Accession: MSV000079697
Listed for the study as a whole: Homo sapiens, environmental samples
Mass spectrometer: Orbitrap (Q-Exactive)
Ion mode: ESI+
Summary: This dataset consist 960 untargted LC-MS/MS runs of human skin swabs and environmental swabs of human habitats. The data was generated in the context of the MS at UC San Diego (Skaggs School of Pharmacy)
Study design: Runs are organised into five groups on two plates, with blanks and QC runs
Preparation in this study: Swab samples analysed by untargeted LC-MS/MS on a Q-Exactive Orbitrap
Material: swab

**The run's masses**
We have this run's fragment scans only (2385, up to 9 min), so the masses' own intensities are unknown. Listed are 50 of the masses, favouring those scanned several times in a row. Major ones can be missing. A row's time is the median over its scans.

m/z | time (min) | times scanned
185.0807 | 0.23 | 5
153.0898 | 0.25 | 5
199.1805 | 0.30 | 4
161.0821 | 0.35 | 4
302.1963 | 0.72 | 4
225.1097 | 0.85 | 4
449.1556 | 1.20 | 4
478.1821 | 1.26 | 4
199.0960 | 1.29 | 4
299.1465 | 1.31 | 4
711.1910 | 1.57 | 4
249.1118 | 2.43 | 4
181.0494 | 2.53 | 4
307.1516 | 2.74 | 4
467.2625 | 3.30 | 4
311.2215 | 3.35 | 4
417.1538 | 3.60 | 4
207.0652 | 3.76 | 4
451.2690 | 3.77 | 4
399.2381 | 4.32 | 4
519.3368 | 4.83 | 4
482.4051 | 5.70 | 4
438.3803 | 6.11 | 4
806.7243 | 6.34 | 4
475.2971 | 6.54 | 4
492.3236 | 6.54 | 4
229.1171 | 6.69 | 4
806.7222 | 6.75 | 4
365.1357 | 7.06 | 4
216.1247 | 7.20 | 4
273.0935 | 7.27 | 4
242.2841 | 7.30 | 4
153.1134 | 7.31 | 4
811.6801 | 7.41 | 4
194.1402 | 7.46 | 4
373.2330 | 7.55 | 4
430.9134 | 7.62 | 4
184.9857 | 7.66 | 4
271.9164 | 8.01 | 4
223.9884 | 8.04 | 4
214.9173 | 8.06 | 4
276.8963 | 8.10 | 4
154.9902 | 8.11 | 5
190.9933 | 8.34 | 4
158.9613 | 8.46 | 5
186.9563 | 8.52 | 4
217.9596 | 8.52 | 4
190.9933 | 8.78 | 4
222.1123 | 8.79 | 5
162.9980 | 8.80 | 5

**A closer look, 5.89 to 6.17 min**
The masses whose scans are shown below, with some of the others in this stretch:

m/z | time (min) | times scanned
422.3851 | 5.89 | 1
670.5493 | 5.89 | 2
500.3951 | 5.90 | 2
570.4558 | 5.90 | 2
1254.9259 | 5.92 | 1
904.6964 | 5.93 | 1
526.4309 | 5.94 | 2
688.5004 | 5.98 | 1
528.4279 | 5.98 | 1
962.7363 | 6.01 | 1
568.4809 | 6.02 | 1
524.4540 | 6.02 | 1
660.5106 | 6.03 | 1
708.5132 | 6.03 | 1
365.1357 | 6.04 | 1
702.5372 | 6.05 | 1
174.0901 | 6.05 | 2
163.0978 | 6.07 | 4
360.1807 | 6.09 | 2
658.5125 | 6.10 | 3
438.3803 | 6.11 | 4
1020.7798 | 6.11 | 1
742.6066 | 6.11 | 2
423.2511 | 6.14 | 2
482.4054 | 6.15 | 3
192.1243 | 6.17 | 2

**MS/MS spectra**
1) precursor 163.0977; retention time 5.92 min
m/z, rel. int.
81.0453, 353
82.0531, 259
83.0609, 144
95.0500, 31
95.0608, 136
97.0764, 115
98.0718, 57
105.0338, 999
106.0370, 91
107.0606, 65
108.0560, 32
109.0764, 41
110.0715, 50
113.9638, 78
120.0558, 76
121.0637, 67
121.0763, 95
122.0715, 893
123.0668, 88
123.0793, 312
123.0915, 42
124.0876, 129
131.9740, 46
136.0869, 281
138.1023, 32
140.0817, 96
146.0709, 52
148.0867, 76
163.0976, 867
Composition C8H11N4+; not identified further.
Peak assignments: 81.0453 C4H5N2+ (loss of C4H6N2) | 83.0609 C4H7N2+ (loss of C4H4N2) | 95.0608 C5H7N2+ (loss of C3H4N2) | 97.0764 C5H9N2+ (loss of C3H2N2) | 98.0718 C4H8N3+ (loss of C4H3N) | 107.0606 C6H7N2+ (loss of C2H4N2) | 109.0764 C6H9N2+ (loss of C2H2N2) | 110.0715 C5H8N3+ (loss of C3H3N) | 120.0558 C6H6N3+ (loss of C2H5N) | 121.0763 C7H9N2+ (loss of CH2N2) | 122.0715 C6H8N3+ (loss of C2H3N) | 124.0876 C6H10N3+ (loss of C2HN) | 136.0869 C7H10N3+ (loss of HCN) | 146.0709 C8H8N3+ (loss of NH3) | 163.0976 precursor

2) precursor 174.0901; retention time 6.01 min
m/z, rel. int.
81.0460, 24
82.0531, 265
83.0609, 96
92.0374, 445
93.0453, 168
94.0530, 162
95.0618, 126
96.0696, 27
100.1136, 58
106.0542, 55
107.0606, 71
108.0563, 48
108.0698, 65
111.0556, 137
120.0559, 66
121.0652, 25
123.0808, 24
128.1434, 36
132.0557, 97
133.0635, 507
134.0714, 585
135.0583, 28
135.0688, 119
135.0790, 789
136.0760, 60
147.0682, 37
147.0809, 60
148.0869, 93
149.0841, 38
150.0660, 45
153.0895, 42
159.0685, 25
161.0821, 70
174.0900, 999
By mass alone: 161.0821 C8H9N4+, 136.0760 C8H10NO+, 134.0714 C7H8N3+, 132.0557 C7H6N3+, 120.0559 C6H6N3+, 107.0606 C6H7N2+.

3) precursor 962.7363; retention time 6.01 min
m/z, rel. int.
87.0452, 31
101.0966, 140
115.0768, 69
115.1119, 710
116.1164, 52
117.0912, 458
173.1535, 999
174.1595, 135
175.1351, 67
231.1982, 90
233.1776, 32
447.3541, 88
Ion formula probably C49H104NO16+.
Peak assignments: 101.0966 C6H13O+ | 115.1119 C7H15O+ | 117.0912 C6H13O2+ | 173.1535 C10H21O2+
Ranked candidates for C49H100O16 [M+NH4]+: CCCCOCC(C)OCC(C)OCC(C)OCC(C)OCC(C)OCC(C)OCC(C)OCC(C)OCC(C)OCC(C)OCC(C)OCC(C)OCC(C)OCC(C)OCC(C)O (in silico) (0.13) | not listed (0.87)

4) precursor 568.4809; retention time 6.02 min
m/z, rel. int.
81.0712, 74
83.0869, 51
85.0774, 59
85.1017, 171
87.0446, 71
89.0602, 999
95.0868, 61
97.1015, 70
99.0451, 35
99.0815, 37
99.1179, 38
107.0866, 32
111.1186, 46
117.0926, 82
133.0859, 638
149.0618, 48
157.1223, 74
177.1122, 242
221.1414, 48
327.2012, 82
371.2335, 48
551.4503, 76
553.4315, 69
[M+NH4]+ of C30H62O8; a weak lead is CCCCCCCCCCCCCCCCOCCOCCOCCOCCOCCOCCOCCO or something close to it. Likely class: Organooxygen compounds.
Peak assignments: 85.1017 C6H13+ | 87.0446 C4H7O2+ | 97.1015 C7H13+ | 157.1223 C9H17O2+ | 327.2012 C14H31O8+ | 551.4503 C30H63O8+ (loss of NH3)

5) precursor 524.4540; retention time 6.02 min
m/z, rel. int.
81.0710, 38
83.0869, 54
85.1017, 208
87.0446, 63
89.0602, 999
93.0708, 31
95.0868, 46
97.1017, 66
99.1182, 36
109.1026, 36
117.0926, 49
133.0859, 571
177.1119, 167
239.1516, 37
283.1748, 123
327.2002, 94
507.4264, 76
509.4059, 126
C28H62NO7+; most likely C28H58O7 as [M+NH4]+. No structure assigned.
Peak assignments: 85.1017 C6H13+ | 87.0446 C4H7O2+ | 97.1017 C7H13+ | 283.1748 C12H27O7+ | 507.4264 C28H59O7+ (loss of NH3)
Ranked candidates for C28H58O7 [M+NH4]+: CCCCCCCCCCCCCCCCOCCOCCOCCOCCOCCOCCO (0.50) | not listed (0.50)

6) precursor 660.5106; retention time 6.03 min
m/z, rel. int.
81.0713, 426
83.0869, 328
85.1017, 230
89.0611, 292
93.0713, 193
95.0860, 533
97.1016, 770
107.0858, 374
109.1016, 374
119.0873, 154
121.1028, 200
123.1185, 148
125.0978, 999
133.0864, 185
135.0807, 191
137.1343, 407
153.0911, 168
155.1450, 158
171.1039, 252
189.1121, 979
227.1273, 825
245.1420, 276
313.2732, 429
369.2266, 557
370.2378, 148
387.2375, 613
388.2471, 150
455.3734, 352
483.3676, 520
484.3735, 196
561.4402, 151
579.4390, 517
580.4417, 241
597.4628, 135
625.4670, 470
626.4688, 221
By mass alone: 109.1016 C8H13+, 107.0858 C8H11+, 97.1016 C7H13+, 95.0860 C7H11+, 85.1017 C6H13+.

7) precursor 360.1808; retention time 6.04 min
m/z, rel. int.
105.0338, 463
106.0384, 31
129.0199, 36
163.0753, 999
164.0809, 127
Tentatively Di(propylene glycol) dibenzoate, CC(COCC(C)OC(=O)c1ccccc1)OC(=O)c1ccccc1 (C20H22O5, [M+NH4]+). Likely class: Benzene and substituted derivatives.
Peak assignments: 105.0338 C7H5O+ | 163.0753 C10H11O2+
Ranked candidates for C20H22O5 [M+NH4]+: Di(propylene glycol) dibenzoate, CC(COCC(C)OC(=O)c1ccccc1)OC(=O)c1ccccc1 (0.63) | 2-(2-benzoyloxypropoxy)propyl benzoate, CC(COC(=O)c1ccccc1)OCC(C)OC(=O)c1ccccc1 (0.14) | 2-(1-benzoyloxypropan-2-yloxy)propyl benzoate, CC(COC(=O)c1ccccc1)OC(C)COC(=O)c1ccccc1 (0.06) | 3-(3-benzoyloxypropoxy)propyl benzoate, O=C(OCCCOCCCOC(=O)c1ccccc1)c1ccccc1 (0.04) | not listed (0.13)

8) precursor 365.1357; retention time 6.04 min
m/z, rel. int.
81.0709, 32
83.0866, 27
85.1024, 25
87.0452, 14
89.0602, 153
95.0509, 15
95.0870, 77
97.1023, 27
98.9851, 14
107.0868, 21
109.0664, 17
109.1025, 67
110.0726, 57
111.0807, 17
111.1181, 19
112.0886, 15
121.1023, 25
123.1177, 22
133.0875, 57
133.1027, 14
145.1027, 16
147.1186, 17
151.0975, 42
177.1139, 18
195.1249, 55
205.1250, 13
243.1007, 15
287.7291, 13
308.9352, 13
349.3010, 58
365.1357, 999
Elutes with scan 7, and together they fit one molecule, C20H22O5, as [M+NH4]+ there and [M+Na]+ here. The ion is then C20H22NaO5+.

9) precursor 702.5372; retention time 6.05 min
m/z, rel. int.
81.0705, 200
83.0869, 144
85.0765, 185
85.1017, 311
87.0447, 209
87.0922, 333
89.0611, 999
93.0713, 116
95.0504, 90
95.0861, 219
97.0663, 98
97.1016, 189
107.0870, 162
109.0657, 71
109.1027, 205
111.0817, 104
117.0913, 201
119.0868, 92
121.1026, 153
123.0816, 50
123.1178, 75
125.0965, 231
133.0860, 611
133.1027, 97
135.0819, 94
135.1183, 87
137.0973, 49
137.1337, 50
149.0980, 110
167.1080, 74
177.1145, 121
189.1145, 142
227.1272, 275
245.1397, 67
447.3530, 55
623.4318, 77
Ion formula probably C35H76NO12+.
Peak assignments: 81.0705 C6H9+ | 85.1017 C6H13+ | 87.0447 C4H7O2+ | 95.0861 C7H11+ | 97.1016 C7H13+ | 109.0657 C7H9O+ | 117.0913 C6H13O2+ | 123.1178 C9H15+ | 177.1145 C11H15NO+• | 189.1145 C12H15NO+• | 227.1272 C12H19O4+
Ranked candidates for C35H72O12 [M+NH4]+: CCCCCCCCCCCCCOCCOCCOCCOCCOCCOCCOCCOCCOCCOCCOCCO (0.37) | not listed (0.63)

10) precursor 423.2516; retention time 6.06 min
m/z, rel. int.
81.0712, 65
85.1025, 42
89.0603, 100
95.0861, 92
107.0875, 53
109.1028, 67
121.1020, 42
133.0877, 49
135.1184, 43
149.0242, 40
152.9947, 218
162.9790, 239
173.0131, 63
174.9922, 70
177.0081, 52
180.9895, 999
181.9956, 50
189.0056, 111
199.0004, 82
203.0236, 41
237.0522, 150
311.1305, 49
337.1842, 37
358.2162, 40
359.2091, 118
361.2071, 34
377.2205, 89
Ion formula probably C20H40O7P+.
Peak assignments: 89.0603 C4H9O2+ | 95.0861 C7H11+ | 152.9947 C3H6O5P+ | 162.9790 C4H4O5P+ | 180.9895 C4H6O6P+ | 199.0004 C4H8O7P+ | 237.0522 C8H14O6P+
Ranked candidates for C20H39O7P [M+H]+: dibutyl 2-dibutoxyphosphorylbutanedioate, CCCCOC(=O)CC(C(=O)OCCCC)P(=O)(OCCCC)OCCCC (0.36) | not listed (0.64)

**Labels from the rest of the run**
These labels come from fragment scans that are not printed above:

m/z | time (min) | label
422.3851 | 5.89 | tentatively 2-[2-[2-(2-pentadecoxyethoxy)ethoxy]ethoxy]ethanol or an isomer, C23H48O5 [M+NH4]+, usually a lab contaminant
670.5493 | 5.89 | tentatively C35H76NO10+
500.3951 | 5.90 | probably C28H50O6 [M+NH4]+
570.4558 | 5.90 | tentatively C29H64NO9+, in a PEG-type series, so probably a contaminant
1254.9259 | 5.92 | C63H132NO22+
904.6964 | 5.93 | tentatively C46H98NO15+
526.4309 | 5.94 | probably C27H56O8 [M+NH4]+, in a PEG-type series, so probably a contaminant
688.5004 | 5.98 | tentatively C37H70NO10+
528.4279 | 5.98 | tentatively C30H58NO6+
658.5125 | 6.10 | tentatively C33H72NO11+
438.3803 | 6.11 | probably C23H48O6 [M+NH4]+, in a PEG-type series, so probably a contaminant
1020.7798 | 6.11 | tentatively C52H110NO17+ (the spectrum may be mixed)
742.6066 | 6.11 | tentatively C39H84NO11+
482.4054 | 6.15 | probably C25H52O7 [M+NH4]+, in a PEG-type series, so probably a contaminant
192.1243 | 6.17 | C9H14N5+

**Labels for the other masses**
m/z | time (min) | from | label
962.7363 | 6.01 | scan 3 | tentatively C49H104NO16+
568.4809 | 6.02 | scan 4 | tentatively CCCCCCCCCCCCCCCCOCCOCCOCCOCCOCCOCCOCCO or an isomer, C30H62O8 [M+NH4]+, usually a lab contaminant
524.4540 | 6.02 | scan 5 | probably C28H58O7 [M+NH4]+
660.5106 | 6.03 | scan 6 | unassigned
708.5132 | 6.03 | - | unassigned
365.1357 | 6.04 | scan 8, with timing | probably [M+Na]+ of the molecule that gives 360.1807 (tentatively Di(propylene glycol) dibenzoate), usually a lab contaminant
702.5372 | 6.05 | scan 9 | tentatively C35H76NO12+
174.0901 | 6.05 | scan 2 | unassigned
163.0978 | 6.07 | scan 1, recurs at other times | C8H11N4+ (perhaps background, or a peak's tail)
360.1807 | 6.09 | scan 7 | tentatively Di(propylene glycol) dibenzoate, C20H22O5 [M+NH4]+, usually a lab contaminant
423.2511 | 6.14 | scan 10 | tentatively C20H40O7P+

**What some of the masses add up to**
- At 6.09 min, 2 masses probably come from one molecule, tentatively Di(propylene glycol) dibenzoate (C20H22O5), usually a lab contaminant: 360.1807 [M+NH4]+ and 365.1357 [M+Na]+.